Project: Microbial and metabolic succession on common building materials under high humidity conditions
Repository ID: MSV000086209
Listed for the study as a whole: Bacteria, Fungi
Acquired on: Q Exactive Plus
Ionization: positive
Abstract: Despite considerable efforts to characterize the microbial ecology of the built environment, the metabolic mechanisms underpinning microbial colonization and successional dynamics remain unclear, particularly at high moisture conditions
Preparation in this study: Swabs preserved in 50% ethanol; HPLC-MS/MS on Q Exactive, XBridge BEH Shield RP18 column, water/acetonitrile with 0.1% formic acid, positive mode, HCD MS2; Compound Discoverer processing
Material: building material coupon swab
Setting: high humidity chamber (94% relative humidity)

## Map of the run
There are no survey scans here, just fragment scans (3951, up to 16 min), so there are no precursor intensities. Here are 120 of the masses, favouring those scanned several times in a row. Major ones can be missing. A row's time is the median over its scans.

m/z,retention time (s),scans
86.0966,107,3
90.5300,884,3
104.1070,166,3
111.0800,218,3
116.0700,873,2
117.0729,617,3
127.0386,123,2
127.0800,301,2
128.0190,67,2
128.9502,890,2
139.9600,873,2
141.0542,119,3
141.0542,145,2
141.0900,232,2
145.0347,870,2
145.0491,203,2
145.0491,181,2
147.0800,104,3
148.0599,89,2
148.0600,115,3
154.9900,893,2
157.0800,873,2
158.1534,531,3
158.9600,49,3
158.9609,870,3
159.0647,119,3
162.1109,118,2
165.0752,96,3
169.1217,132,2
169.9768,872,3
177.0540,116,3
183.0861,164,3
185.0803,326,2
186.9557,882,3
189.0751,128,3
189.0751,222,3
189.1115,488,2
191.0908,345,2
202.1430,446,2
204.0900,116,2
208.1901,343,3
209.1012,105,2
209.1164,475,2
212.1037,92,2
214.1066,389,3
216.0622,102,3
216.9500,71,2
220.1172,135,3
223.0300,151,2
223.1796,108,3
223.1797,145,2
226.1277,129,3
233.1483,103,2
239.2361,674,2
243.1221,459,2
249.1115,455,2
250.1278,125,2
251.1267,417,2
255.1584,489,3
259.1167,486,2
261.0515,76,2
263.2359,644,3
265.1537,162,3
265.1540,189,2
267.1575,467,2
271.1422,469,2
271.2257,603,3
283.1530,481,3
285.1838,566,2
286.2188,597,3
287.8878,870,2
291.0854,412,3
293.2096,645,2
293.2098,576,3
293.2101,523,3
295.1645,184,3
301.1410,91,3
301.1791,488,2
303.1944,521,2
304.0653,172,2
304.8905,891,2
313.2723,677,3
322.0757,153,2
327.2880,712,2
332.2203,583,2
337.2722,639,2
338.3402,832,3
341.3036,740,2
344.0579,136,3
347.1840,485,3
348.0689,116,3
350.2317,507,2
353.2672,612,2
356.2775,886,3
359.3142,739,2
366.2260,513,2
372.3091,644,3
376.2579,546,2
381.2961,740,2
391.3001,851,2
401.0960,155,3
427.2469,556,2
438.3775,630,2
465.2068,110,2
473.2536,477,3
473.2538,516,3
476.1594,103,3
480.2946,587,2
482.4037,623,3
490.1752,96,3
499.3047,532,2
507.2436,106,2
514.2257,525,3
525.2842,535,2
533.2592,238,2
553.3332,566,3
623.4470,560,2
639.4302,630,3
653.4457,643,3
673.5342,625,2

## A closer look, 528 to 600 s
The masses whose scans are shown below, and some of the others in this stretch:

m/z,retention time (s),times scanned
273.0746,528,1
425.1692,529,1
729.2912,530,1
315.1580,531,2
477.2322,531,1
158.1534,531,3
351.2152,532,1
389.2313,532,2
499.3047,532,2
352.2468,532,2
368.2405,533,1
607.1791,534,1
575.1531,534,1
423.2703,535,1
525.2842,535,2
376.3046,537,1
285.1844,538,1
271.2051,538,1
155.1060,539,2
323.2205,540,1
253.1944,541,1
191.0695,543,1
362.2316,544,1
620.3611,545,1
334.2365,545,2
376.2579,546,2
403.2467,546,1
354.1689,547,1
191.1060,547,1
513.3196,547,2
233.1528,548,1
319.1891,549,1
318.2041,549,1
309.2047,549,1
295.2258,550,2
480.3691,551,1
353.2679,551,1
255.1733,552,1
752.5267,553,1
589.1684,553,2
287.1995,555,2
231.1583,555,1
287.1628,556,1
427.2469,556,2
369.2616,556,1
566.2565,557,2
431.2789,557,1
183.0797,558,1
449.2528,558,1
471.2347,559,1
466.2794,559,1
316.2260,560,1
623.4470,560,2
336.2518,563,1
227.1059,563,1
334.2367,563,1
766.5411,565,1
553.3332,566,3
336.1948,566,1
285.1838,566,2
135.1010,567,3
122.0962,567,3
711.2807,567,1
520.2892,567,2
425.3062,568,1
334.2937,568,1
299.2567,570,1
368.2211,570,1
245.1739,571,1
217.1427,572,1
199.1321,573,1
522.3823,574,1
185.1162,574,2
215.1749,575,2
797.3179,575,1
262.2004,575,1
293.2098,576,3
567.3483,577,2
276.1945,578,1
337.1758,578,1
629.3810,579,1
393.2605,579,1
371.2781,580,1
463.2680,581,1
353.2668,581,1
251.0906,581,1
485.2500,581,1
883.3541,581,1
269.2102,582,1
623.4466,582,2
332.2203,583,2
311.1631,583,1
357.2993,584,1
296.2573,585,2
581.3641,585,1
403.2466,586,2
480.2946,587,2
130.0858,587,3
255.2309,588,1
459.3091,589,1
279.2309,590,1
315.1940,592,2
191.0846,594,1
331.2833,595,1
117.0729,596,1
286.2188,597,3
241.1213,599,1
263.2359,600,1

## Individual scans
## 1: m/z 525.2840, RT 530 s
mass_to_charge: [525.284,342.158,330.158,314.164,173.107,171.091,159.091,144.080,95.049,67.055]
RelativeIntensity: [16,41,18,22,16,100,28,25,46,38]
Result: Ion formula probably C32H37N4O3+. Estimated probability 0.72.
Assigned peaks: 67.055: C5H7+ | 95.049: C6H7O+ | 144.080: C10H10N+ | 159.091: C10H11N2+ | 171.091: C11H11N2+ | 173.107: C11H13N2+ | 314.164: C21H20N3+ | 525.284: C32H37N4O3+ (precursor)

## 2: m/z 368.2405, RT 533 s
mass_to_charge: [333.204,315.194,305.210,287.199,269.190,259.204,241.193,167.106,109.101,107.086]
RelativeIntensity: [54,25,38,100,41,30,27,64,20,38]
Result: Ion formula probably C20H34NO5+. This ion alone may not settle the call. Estimated probability 0.85.
Assigned peaks: 107.086: C8H11+ | 109.101: C8H13+ | 167.106: C10H15O2+ | 269.190: C19H25O+ | 287.199: C19H27O2+ | 305.210: C19H29O3+ | 315.194: C20H27O3+

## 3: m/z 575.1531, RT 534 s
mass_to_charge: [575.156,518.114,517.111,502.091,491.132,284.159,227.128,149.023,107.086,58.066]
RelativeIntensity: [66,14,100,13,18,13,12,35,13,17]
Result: Ion C31H27O11+, likely [M+H]+ of C31H26O11; structure open. Estimated probability 0.89. Likely class: Naphthopyrans. This scan alone may not settle the call.
Assigned peaks: 107.086: C8H11+ | 149.023: C8H5O3+ | 491.132: C27H23O9+ | 517.111: C28H21O10+ | 575.156: C31H27O11+ (precursor)

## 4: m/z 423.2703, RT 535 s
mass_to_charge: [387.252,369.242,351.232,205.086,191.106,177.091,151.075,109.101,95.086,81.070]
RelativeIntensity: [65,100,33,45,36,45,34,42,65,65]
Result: Small ions: 151.075 C9H11O2+, 109.101 C8H13+, 95.086 C7H11+, 81.070 C6H9+. No confident formula. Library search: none.

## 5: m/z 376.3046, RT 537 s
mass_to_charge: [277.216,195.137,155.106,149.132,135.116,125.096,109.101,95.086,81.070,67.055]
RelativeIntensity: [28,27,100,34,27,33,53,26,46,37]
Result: Ion C20H42NO5+, likely [M+NH4]+ of C20H38O5; structure open. Estimated probability 0.86.
Assigned peaks: 67.055: C5H7+ | 81.070: C6H9+ | 95.086: C7H11+ | 109.101: C8H13+ | 125.096: C8H13O+ | 135.116: C10H15+ | 149.132: C11H17+ | 155.106: C9H15O2+ | 195.137: C12H19O2+ | 277.216: C18H29O2+

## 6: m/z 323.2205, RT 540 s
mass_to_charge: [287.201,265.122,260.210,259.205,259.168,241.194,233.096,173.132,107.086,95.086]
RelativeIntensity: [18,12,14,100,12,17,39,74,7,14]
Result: Ion C19H31O4+, likely [M+H]+ of C19H30O4; structure open. Estimated probability 0.78.
Assigned peaks: 95.086: C7H11+ | 107.086: C8H11+ | 173.132: C13H17+ | 241.194: C18H25+ | 259.168: C17H23O2+ | 259.205: C18H27O+ | 287.201: C19H27O2+

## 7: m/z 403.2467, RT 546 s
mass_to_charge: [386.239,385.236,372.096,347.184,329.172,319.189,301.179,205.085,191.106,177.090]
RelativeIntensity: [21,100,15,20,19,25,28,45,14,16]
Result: The ion is C24H35O5+. Estimated probability 1.00.
Assigned peaks: 177.090: C11H13O2+ | 191.106: C12H15O2+ | 205.085: C12H13O3+ | 301.179: C19H25O3+ | 319.189: C19H27O4+ | 347.184: C20H27O5+ | 385.236: C24H33O4+

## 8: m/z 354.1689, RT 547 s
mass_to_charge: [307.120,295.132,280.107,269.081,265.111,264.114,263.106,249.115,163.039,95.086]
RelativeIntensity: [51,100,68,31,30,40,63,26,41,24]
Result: The ion is C21H24NO4+. Estimated probability 1.00. Likely class: Aporphines.
Assigned peaks: 95.086: C7H11+ | 163.039: C9H7O3+ | 249.115: C17H15NO+• | 263.106: C18H15O2+ | 264.114: C18H16O2+• | 269.081: C16H13O4+ | 295.132: C19H19O3+ | 307.120: C19H17NO3+•

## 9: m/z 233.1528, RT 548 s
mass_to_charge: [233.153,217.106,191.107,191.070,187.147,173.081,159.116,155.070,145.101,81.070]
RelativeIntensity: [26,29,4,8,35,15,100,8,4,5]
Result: The ion is C15H21O2+. Estimated probability 1.00.
Assigned peaks: 81.070: C6H9+ | 145.101: C11H13+ | 159.116: C12H15+ | 187.147: C14H19+ | 191.107: C12H15O2+ | 233.153: C15H21O2+ (precursor)

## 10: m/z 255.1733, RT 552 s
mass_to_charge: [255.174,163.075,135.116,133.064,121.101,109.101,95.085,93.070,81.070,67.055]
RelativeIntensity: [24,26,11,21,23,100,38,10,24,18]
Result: The ion is C18H23O+. Estimated probability 1.00.
Assigned peaks: 67.055: C5H7+ | 81.070: C6H9+ | 93.070: C7H9+ | 95.085: C7H11+ | 109.101: C8H13+ | 121.101: C9H13+ | 133.064: C9H9O+ | 135.116: C10H15+ | 255.174: C18H23O+ (precursor)

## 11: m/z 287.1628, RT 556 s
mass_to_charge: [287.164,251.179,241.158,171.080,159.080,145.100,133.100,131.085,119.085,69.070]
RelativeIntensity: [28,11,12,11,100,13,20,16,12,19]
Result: Ion C18H23O3+, likely [M+H]+ of C18H22O3; structure open. Estimated probability 0.82. Likely class: Prenol lipids.
Structure candidates for C18H22O3 [M+H]+, most likely first: Cc1ccc2c(c1)C(=O)CC1C(C)(C(=O)O)CCCC21C 10% | CC(=O)c1ccc2c(c1)C1(C)CCCC2(C)C1CC(=O)O 5% | not listed 85%
Assigned peaks: 69.070: C5H9+ | 119.085: C9H11+ | 131.085: C10H11+ | 133.100: C10H13+ | 145.100: C11H13+ | 159.080: C11H11O+ | 171.080: C12H11O+ | 241.158: C17H21O+ | 287.164: C18H23O3+ (precursor)

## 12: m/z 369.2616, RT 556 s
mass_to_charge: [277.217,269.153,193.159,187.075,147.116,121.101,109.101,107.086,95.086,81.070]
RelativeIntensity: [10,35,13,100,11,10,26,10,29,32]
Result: Ion formula probably C21H37O5+. Estimated probability 0.71.
Assigned peaks: 81.070: C6H9+ | 95.086: C7H11+ | 107.086: C8H11+ | 109.101: C8H13+ | 121.101: C9H13+ | 147.116: C11H15+ | 187.075: C12H11O2+ | 193.159: C13H21O+ | 277.217: C18H29O2+

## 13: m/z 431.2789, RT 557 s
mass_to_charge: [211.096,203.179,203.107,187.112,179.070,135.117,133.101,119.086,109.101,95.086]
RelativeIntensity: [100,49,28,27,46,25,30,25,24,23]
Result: Tentatively Insuetusin B1, COC(=O)C1=C(C)C2(C)CC3C(C)(CCC4C(C)(C)C(O)CCC34C)OC2=C(C)C1=O or a related isomer (C26H38O5, [M+H]+). Estimated probability 0.51.
Assigned peaks: 95.086: C7H11+ | 109.101: C8H13+ | 119.086: C9H11+ | 133.101: C10H13+ | 135.117: C10H15+ | 179.070: C10H11O3+ | 187.112: C13H15O+ | 203.107: C13H15O2+ | 203.179: C15H23+ | 211.096: C11H15O4+

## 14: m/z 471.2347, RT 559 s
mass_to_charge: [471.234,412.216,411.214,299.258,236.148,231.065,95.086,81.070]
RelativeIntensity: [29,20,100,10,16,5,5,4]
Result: Ion formula probably C27H35O7+. This scan alone may not settle the call.

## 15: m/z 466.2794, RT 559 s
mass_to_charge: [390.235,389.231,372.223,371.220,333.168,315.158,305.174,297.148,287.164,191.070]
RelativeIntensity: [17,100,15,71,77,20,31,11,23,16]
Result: Ion C25H40NO7+, likely [M+NH4]+ of C25H36O7; structure open. Estimated probability 0.98.
Structure candidates for C25H36O7 [M+NH4]+, most likely first: COc1cc(O)cc2c1C(=O)OC2CCCCCCCCCC(=O)CCC(C)OC(C)=O (in silico) 9% | COc1cc(OC(C)=O)cc2c1C(=O)OC2CCCCCCCCCC(=O)CCC(C)O 6% | not listed 85%
Assigned peaks: 191.070: C11H11O3+ | 287.164: C18H23O3+ | 305.174: C18H25O4+ | 333.168: C19H25O5+ | 371.220: C23H31O4+ | 389.231: C23H33O5+

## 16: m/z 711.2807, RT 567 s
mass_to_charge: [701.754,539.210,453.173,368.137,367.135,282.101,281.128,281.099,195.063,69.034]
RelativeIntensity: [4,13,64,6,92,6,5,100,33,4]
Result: The ion is C32H48NaO16+. Estimated probability 0.99.
Assigned peaks: 195.063: C8H12NaO4+ | 281.099: C12H18NaO6+ | 367.135: C16H24NaO8+ | 453.173: C20H30NaO10+

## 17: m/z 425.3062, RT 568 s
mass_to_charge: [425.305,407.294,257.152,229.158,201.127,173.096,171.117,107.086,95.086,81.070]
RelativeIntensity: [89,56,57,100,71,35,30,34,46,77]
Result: Small ions: 171.117 C13H15+, 107.086 C8H11+, 95.086 C7H11+, 81.070 C6H9+. No confident formula. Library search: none.

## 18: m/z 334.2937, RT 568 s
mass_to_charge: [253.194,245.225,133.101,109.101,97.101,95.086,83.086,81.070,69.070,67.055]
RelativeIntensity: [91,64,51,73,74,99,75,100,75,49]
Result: Likely 9,10-Dihydroxystearic acid, CCCCCCCCC(O)C(O)CCCCCCCC(=O)O or a close isomer (C18H36O4, [M+NH4]+). Estimated probability 0.88. Likely class: Fatty Acyls.
Structure candidates for C18H36O4 [M+NH4]+, most likely first: 9,10-Dihydroxystearic acid, CCCCCCCCC(O)C(O)CCCCCCCC(=O)O 47% | 9,18-dihydroxyoctadecanoic acid, O=C(O)CCCCCCCC(O)CCCCCCCCCO 5% | 10,11-dihydroxy stearic acid, CCCCCCCC(O)C(O)CCCCCCCCC(=O)O 4% | 10,18-dihydroxyoctadecanoic acid, O=C(O)CCCCCCCCC(O)CCCCCCCCO 4% | 8,10-dihydroxyoctadecanoic acid, CCCCCCCCC(O)CC(O)CCCCCCC(=O)O 3% | not listed 37%
Assigned peaks: 67.055: C5H7+ | 69.070: C5H9+ | 81.070: C6H9+ | 83.086: C6H11+ | 95.086: C7H11+ | 97.101: C7H13+ | 109.101: C8H13+ | 133.101: C10H13+ | 245.225: C18H29+

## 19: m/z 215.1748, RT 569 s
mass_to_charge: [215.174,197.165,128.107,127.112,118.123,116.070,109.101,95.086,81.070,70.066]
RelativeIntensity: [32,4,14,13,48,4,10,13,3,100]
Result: The ion is C11H23N2O2+. Estimated probability 1.00. Likely class: Carboxylic acids and derivatives.
Assigned peaks: 70.066: C4H8N+ | 95.086: C7H11+ | 109.101: C8H13+ | 116.070: C5H10NO2+ | 118.123: C6H16NO+ | 127.112: C8H15O+ | 128.107: C7H14NO+ | 215.174: C11H23N2O2+ (precursor)

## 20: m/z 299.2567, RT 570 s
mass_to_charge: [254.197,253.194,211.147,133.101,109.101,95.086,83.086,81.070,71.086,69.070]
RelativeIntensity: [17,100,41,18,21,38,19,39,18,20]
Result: Appears at about the same time as scan 18, and together they fit one molecule, C18H36O4, as [M+NH4]+ there and [M+H-H2O]+ here. So this ion is probably C18H35O3+.
Structure candidates for C18H34O3 [M+H]+, most likely first: FA 18:1+1O, CCCCCCCCC1OC1CCCCCCCC(=O)O 11% | 10-Oxooctadecanoic acid, CCCCCCCCC(=O)CCCCCCCCC(=O)O 4% | not listed 85%
Assigned peaks: 69.070: C5H9+ | 71.086: C5H11+ | 81.070: C6H9+ | 83.086: C6H11+ | 95.086: C7H11+ | 109.101: C8H13+ | 133.101: C10H13+

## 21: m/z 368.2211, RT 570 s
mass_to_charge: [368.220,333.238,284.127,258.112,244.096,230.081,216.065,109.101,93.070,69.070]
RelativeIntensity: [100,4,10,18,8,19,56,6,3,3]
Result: The ion is C23H30NO3+. Estimated probability 1.00.
Assigned peaks: 69.070: C5H9+ | 93.070: C7H9+ | 109.101: C8H13+ | 216.065: C12H10NO3+ | 230.081: C13H12NO3+ | 244.096: C14H14NO3+ | 258.112: C15H16NO3+ | 284.127: C17H18NO3+ | 368.220: C23H30NO3+ (precursor)

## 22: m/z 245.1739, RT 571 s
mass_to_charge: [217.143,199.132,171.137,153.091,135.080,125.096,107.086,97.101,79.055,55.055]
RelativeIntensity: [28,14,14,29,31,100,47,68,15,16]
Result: Neutral formula C13H24O4 ([M+H]+); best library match Diethyl azelate, SMILES CCOC(=O)CCCCCCCC(=O)OCC. Belongs to Fatty Acyls.
Assigned peaks: 97.101: C7H13+ | 107.086: C8H11+ | 125.096: C8H13O+ | 171.137: C10H19O2+ | 199.132: C11H19O3+ | 217.143: C11H21O4+

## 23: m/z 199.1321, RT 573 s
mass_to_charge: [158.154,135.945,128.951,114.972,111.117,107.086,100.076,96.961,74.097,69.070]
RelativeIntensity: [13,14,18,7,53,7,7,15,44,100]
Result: The ion is C11H19O3+. Estimated probability 0.99.
Assigned peaks: 69.070: C5H9+ | 107.086: C8H11+ | 111.117: C8H15+

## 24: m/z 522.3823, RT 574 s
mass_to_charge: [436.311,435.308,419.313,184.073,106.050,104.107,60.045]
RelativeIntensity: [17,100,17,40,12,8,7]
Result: Small ions: 106.050 C3H8NO3+, 104.107 C5H14NO+. No confident formula. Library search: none.

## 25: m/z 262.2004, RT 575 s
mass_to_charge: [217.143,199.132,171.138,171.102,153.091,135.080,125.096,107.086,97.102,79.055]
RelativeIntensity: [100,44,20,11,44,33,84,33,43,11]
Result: Appears at about the same time as scan 22, and together they fit one molecule, C13H24O4, as [M+H]+ there and [M+NH4]+ here. [M+NH4]+ of C13H24O4, probably Diethyl azelate, CCOC(=O)CCCCCCCC(=O)OCC. Estimated probability 0.76. Likely class: Fatty Acyls.
Structure candidates for C13H24O4 [M+NH4]+, most likely first: Diethyl azelate, CCOC(=O)CCCCCCCC(=O)OCC 76% | not listed 24%
Assigned peaks: 79.055: C6H7+ | 97.102: C7H13+ | 107.086: C8H11+ | 125.096: C8H13O+ | 135.080: C9H11O+ | 171.138: C10H19O2+ | 199.132: C11H19O3+ | 217.143: C11H21O4+

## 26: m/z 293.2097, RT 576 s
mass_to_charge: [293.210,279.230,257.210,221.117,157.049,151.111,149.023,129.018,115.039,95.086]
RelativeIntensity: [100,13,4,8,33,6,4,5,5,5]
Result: The ion is C18H29O3+. This scan alone may not settle the call.

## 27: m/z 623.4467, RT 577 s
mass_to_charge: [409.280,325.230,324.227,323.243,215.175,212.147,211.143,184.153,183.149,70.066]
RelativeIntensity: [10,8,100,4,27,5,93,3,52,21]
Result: Tentatively CCC(C)C(NC(=O)C1CCCN1)C(=O)NC(CC(C)C)C(=O)NC(C)(C)C(=O)N1CCCC1C(=O)NC(CO)CC(C)C or a related isomer (C32H58N6O6, [M+H]+). Estimated probability 0.51. Likely class: Polypeptides.
Structure candidates for C32H58N6O6 [M+H]+, most likely first: CCC(C)C(NC(=O)C1CCCN1)C(=O)NC(CC(C)C)C(=O)NC(C)(C)C(=O)N1CCCC1C(=O)NC(CO)CC(C)C 17% | CC(C)CC(CO)NC(=O)C1CCCN1C(=O)C(C)(C)NC(=O)C(CC(C)C)NC(=O)C1CCCN1C(=O)C(N)CC(C)C (in silico) 3% | not listed 80%
Assigned peaks: 70.066: C4H8N+ | 183.149: C10H19N2O+ | 211.143: C11H19N2O2+ | 215.175: C11H23N2O2+ | 409.280: C21H37N4O4+

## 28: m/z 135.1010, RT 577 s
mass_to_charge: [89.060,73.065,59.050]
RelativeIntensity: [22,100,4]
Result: [M+H]+ of C6H14O3, probably 2-(2-Ethoxyethoxy)ethanol, CCOCCOCCO. Estimated probability 0.80. Likely class: Organooxygen compounds.
Structure candidates for C6H14O3 [M+H]+, most likely first: 2-(2-Ethoxyethoxy)ethanol, CCOCCOCCO 80% | not listed 20%
Assigned peaks: 59.050: C3H7O+ | 73.065: C4H9O+ | 89.060: C4H9O2+

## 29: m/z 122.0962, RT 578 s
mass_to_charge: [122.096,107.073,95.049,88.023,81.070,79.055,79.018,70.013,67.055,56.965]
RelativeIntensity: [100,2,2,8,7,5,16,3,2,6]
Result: The ion is C8H12N+.

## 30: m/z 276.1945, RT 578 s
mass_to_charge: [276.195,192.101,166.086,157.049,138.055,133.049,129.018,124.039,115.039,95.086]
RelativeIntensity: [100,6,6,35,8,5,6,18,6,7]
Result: Small ions: 138.055 C7H8NO2+, 124.039 C6H6NO2+, 95.086 C7H11+. No confident formula. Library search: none.

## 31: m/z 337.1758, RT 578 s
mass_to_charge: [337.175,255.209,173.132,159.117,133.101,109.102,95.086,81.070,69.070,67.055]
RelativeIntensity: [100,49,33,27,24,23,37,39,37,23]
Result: Ion formula probably C20H26NaO3+. This ion alone may not settle the call. Estimated probability 0.88.
Assigned peaks: 67.055: C5H7+ | 69.070: C5H9+ | 81.070: C6H9+ | 95.086: C7H11+ | 109.102: C8H13+ | 133.101: C10H13+ | 159.117: C12H15+ | 173.132: C13H17+ | 337.175: C20H26NaO3+ (precursor)

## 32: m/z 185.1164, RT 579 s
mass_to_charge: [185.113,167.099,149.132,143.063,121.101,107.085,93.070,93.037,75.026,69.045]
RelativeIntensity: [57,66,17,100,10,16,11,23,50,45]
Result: Precursor loses CH2O2 + H2O to 121.101. Small ions: 121.101 C9H13+, 107.085 C8H11+, 93.070 C7H9+. No confident formula. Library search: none.

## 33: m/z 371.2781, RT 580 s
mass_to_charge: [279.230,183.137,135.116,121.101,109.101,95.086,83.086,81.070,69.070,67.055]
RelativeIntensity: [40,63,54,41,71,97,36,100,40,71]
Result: A weak lead: MG 18:2;O, C21H38O5, [M+H]+. Estimated probability 0.61.
Assigned peaks: 67.055: C5H7+ | 69.070: C5H9+ | 81.070: C6H9+ | 83.086: C6H11+ | 95.086: C7H11+ | 109.101: C8H13+ | 121.101: C9H13+ | 135.116: C10H15+ | 183.137: C11H19O2+

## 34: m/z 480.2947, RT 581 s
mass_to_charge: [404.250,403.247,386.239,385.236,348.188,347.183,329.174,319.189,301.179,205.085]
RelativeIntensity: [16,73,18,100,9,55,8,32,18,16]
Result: Ion C26H42NO7+, likely [M+NH4]+ of C26H38O7; structure open. Estimated probability 0.98.
Structure candidates for C26H38O7 [M+NH4]+, most likely first: COc1cc(OC)c2c(c1)C(CCCCCCCCCC(=O)CCC(C)OC(C)=O)OC2=O (in silico) 11% | CJ-13, COc1cc(OC)c2c(c1)C(CCCCCCCCCC(CCC(C)=O)OC(C)=O)OC2=O 5% | not listed 84%
Assigned peaks: 205.085: C12H13O3+ | 301.179: C19H25O3+ | 385.236: C24H33O4+ | 403.247: C24H35O5+

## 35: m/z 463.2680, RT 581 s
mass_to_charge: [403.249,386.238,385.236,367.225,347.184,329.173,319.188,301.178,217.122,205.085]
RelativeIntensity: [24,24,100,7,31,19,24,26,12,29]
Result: Ion C26H39O7+, likely [M+H]+ of C26H38O7; structure open. Estimated probability 0.84.
Structure candidates for C26H38O7 [M+H]+, most likely first: COc1cc(OC)c2c(c1)C(CCCCCCCCCC(=O)CCC(C)OC(C)=O)OC2=O (in silico) 12% | CJ-13, COc1cc(OC)c2c(c1)C(CCCCCCCCCC(CCC(C)=O)OC(C)=O)OC2=O 5% | not listed 83%
Assigned peaks: 205.085: C12H13O3+ | 217.122: C14H17O2+ | 329.173: C20H25O4+ | 347.184: C20H27O5+ | 385.236: C24H33O4+ | 403.249: C24H35O5+

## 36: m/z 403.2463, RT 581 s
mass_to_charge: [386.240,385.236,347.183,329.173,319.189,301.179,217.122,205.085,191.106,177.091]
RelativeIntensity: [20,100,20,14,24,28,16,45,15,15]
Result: The ion is C24H35O5+. Estimated probability 1.00.
Assigned peaks: 177.091: C11H13O2+ | 191.106: C12H15O2+ | 205.085: C12H13O3+ | 217.122: C14H17O2+ | 301.179: C19H25O3+ | 319.189: C19H27O4+ | 329.173: C20H25O4+ | 385.236: C24H33O4+

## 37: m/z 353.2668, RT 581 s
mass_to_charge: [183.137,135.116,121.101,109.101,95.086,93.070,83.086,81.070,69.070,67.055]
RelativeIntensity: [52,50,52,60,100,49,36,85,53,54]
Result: Elutes with scan 33, and together they fit one molecule, C21H38O5, as [M+H]+ there and [M+H-H2O]+ here. That would make the ion C21H37O4+.
Assigned peaks: 67.055: C5H7+ | 69.070: C5H9+ | 81.070: C6H9+ | 83.086: C6H11+ | 93.070: C7H9+ | 95.086: C7H11+ | 109.101: C8H13+ | 121.101: C9H13+ | 135.116: C10H15+ | 183.137: C11H19O2+

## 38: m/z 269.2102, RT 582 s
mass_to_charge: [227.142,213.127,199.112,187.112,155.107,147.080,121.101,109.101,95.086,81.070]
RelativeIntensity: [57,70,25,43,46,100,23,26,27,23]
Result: Ion formula probably C16H29O3+. Estimated probability 0.90.
Assigned peaks: 81.070: C6H9+ | 95.086: C7H11+ | 109.101: C8H13+ | 121.101: C9H13+ | 147.080: C10H11O+ | 155.107: C9H15O2+

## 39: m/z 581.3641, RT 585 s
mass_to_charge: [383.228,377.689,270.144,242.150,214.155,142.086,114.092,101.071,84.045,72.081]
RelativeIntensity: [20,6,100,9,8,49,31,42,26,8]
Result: Small ions: 142.086 C7H12NO2+, 114.092 C6H12NO+, 101.071 C4H9N2O+, 84.045 C4H6NO+, 72.081 C4H10N+. Often a marker: 84.045 (glutamate or glutamine fragment); isomers are possible. Tentative formulas, best first: C28H49N6O7+, score 0.13. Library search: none.

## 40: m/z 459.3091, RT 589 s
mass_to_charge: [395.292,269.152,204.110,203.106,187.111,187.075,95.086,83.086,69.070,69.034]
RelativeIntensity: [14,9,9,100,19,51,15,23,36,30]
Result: The ion is C28H43O5+. Estimated probability 0.97.
Assigned peaks: 69.034: C4H5O+ | 69.070: C5H9+ | 83.086: C6H11+ | 95.086: C7H11+ | 187.075: C12H11O2+ | 187.111: C13H15O+ | 203.106: C13H15O2+ | 269.152: C18H21O2+

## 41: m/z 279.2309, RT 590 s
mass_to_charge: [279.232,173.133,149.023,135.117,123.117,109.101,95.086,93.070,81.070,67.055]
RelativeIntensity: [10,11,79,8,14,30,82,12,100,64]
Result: The ion is C18H31O2+. Estimated probability 1.00. Likely class: Fatty Acyls.
Assigned peaks: 67.055: C5H7+ | 81.070: C6H9+ | 93.070: C7H9+ | 95.086: C7H11+ | 109.101: C8H13+ | 123.117: C9H15+ | 135.117: C10H15+ | 279.232: C18H31O2+ (precursor)

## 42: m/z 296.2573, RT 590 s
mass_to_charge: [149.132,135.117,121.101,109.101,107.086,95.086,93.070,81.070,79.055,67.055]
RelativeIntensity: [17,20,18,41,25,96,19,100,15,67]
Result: The ion is C18H34NO2+. Estimated probability 1.00.
Assigned peaks: 67.055: C5H7+ | 79.055: C6H7+ | 81.070: C6H9+ | 93.070: C7H9+ | 95.086: C7H11+ | 107.086: C8H11+ | 109.101: C8H13+ | 121.101: C9H13+ | 135.117: C10H15+ | 149.132: C11H17+

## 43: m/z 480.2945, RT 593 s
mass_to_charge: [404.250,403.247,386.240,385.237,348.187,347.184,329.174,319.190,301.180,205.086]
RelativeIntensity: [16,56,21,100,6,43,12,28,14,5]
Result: Ion C26H42NO7+, likely [M+NH4]+ of C26H38O7; structure open. Estimated probability 0.98.
Structure candidates for C26H38O7 [M+NH4]+, most likely first: COc1cc(OC)c2c(c1)C(CCCCCCCCCC(=O)CCC(C)OC(C)=O)OC2=O (in silico) 11% | CJ-13, COc1cc(OC)c2c(c1)C(CCCCCCCCCC(CCC(C)=O)OC(C)=O)OC2=O 5% | not listed 84%
Assigned peaks: 205.086: C12H13O3+ | 301.180: C19H25O3+ | 319.190: C19H27O4+ | 347.184: C20H27O5+ | 385.237: C24H33O4+ | 403.247: C24H35O5+

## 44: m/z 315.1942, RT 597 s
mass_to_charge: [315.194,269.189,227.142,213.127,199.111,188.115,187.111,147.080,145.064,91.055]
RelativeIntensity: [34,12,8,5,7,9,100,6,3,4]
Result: Neutral formula C20H26O3 ([M+H]+); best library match 1,4a-dimethyl-9-oxo-7-propan-2-yl-3,4,10,10a-tetrahydro-2H-phenanthrene-1-carboxylic acid, SMILES CC(C)c1ccc2c(c1)C(=O)CC1C(C)(C(=O)O)CCCC21C. Class: Lipids and lipid-like molecules / Prenol lipids.
Assigned peaks: 145.064: C10H9O+ | 147.080: C10H11O+ | 187.111: C13H15O+ | 199.111: C14H15O+ | 213.127: C15H17O+ | 227.142: C16H19O+ | 269.189: C19H25O+ | 315.194: C20H27O3+ (precursor)

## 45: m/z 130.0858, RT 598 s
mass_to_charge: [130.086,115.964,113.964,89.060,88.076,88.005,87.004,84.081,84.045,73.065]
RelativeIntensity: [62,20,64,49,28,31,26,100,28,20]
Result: The ion is C6H12NO2+. Estimated probability 1.00. Likely class: Carboxylic acids and derivatives.
Assigned peaks: 73.065: C4H9O+ | 84.045: C4H6NO+ | 84.081: C5H10N+ | 88.076: C4H10NO+ | 89.060: C4H9O2+ | 130.086: C6H12NO2+ (precursor)

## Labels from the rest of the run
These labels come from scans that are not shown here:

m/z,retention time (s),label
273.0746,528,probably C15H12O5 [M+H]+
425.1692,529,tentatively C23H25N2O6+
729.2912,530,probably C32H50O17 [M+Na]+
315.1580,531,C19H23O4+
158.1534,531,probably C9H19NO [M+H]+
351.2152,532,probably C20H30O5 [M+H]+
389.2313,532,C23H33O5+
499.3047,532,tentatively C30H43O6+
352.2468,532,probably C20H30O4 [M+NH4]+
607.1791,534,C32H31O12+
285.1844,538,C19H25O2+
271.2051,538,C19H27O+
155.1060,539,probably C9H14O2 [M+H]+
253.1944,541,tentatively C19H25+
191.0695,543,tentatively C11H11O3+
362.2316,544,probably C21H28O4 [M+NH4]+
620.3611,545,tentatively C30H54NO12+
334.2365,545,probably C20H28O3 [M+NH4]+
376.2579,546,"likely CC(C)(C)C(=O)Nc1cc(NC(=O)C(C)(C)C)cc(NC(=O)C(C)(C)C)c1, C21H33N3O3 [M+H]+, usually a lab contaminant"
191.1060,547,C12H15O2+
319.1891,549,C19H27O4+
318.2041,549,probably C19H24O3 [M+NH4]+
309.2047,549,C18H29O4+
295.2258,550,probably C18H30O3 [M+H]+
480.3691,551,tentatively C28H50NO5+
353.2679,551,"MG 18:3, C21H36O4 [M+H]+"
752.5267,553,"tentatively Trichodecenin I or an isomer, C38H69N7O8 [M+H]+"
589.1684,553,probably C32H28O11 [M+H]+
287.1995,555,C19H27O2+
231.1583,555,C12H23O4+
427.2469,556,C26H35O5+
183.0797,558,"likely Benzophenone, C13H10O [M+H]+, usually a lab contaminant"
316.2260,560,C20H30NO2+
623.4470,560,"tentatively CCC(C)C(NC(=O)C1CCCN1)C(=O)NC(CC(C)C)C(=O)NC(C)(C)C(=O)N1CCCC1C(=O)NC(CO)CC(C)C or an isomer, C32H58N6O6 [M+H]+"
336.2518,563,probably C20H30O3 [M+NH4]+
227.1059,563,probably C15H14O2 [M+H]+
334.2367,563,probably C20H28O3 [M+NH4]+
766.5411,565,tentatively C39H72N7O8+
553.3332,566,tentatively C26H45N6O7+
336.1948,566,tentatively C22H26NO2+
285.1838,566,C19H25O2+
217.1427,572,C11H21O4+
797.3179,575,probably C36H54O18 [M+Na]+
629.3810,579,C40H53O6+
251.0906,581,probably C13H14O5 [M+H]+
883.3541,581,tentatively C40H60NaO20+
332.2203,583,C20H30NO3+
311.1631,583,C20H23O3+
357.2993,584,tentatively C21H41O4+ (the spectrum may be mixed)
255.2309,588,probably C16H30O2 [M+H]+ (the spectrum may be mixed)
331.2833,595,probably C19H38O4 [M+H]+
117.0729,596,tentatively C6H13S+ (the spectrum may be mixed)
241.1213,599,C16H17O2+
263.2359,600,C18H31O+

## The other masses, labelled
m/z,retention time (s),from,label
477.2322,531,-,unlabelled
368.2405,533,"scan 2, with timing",probably [M+NH4]+ of the molecule that gives 351.2152 (C20H30O5)
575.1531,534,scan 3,probably C31H26O11 [M+H]+
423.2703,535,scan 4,unlabelled
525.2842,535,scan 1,tentatively C32H37N4O3+
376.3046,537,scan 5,probably C20H38O5 [M+NH4]+
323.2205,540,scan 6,probably C19H30O4 [M+H]+
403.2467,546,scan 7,C24H35O5+
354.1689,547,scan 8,C21H24NO4+
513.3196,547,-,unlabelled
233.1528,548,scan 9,C15H21O2+
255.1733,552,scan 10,C18H23O+
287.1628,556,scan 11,probably C18H22O3 [M+H]+
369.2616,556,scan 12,tentatively C21H37O5+
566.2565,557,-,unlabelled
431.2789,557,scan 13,"tentatively Insuetusin B1 or an isomer, C26H38O5 [M+H]+"
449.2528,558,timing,probably [M+H]+ of the molecule that gives 466.2794 (C25H36O7)
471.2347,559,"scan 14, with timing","tentatively C27H35O7+, though it may just be [M+Na]+ of the molecule that gives 466.2794 (C25H36O7)"
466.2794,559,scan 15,probably C25H36O7 [M+NH4]+
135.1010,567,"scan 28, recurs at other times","likely 2-(2-Ethoxyethoxy)ethanol, C6H14O3 [M+H]+, usually a lab contaminant (perhaps background, or a peak's tail)"
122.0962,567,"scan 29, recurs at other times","probably C8H12N+ (perhaps background, or a peak's tail)"
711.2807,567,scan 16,C32H48NaO16+
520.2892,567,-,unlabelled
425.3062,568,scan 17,unlabelled
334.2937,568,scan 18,"likely 9,10-Dihydroxystearic acid or an isomer, C18H36O4 [M+NH4]+"
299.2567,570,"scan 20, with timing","probably [M+H-H2O]+ of the molecule that gives 334.2937 (likely 9,10-Dihydroxystearic acid or an isomer)"
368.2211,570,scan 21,C23H30NO3+
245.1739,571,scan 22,"putatively Diethyl azelate, C13H24O4 [M+H]+, usually a lab contaminant"
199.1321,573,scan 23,C11H19O3+
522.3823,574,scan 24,unlabelled
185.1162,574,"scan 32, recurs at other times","unlabelled (perhaps background, or a peak's tail)"
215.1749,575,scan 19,C11H23N2O2+
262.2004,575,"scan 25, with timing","probably [M+NH4]+ of the molecule that gives 245.1739 (putatively Diethyl azelate), usually a lab contaminant"
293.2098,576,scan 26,probably C18H29O3+
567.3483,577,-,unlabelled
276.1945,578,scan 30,unlabelled
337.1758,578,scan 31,tentatively C20H26NaO3+
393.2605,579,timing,probably [M+Na]+ of the molecule that gives 371.2781 (tentatively MG 18:2;O)
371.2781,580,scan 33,"tentatively MG 18:2;O, C21H38O5 [M+H]+"
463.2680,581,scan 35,probably C26H38O7 [M+H]+
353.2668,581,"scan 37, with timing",probably [M+H-H2O]+ of the molecule that gives 371.2781 (tentatively MG 18:2;O)
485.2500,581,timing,probably [M+Na]+ of the molecule that gives 463.2680 (C26H38O7)
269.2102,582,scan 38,tentatively C16H29O3+
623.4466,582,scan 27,"tentatively CCC(C)C(NC(=O)C1CCCN1)C(=O)NC(CC(C)C)C(=O)NC(C)(C)C(=O)N1CCCC1C(=O)NC(CO)CC(C)C or an isomer, C32H58N6O6 [M+H]+"
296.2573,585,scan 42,C18H34NO2+
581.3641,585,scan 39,unlabelled
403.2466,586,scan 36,C24H35O5+
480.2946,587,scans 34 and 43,probably C26H38O7 [M+NH4]+
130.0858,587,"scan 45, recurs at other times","C6H12NO2+ (perhaps background, or a peak's tail)"
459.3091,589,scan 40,C28H43O5+
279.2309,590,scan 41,C18H31O2+
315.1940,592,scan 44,"putatively 1,4a-dimethyl-9-oxo-7-propan-2-yl-3,4,10,10a-tetrahydro-2H-phenanthrene-1-carboxylic acid, C20H26O3 [M+H]+"
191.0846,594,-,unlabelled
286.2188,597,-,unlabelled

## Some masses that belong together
- At 532 s, 2 masses probably come from one molecule, C20H30O5: 351.2152 [M+H]+ and 368.2405 [M+NH4]+.
- At 559 s, 2 masses probably come from one molecule, C25H36O7: 466.2794 [M+NH4]+ and 449.2528 [M+H]+.
- At 568 s, 2 masses probably come from one molecule, likely 9,10-Dihydroxystearic acid or an isomer (C18H36O4): 334.2937 [M+NH4]+ and 299.2567 [M+H-H2O]+.
- At 571 s, 2 masses probably come from one molecule, putatively Diethyl azelate (C13H24O4), usually a lab contaminant: 245.1739 [M+H]+ and 262.2004 [M+NH4]+.
- At 580 s, 3 masses probably come from one molecule, tentatively MG 18:2;O (C21H38O5): 371.2781 [M+H]+, 393.2605 [M+Na]+ and 353.2668 [M+H-H2O]+.
- At 581 s, 2 masses probably come from one molecule, C26H38O7: 463.2680 [M+H]+ and 485.2500 [M+Na]+.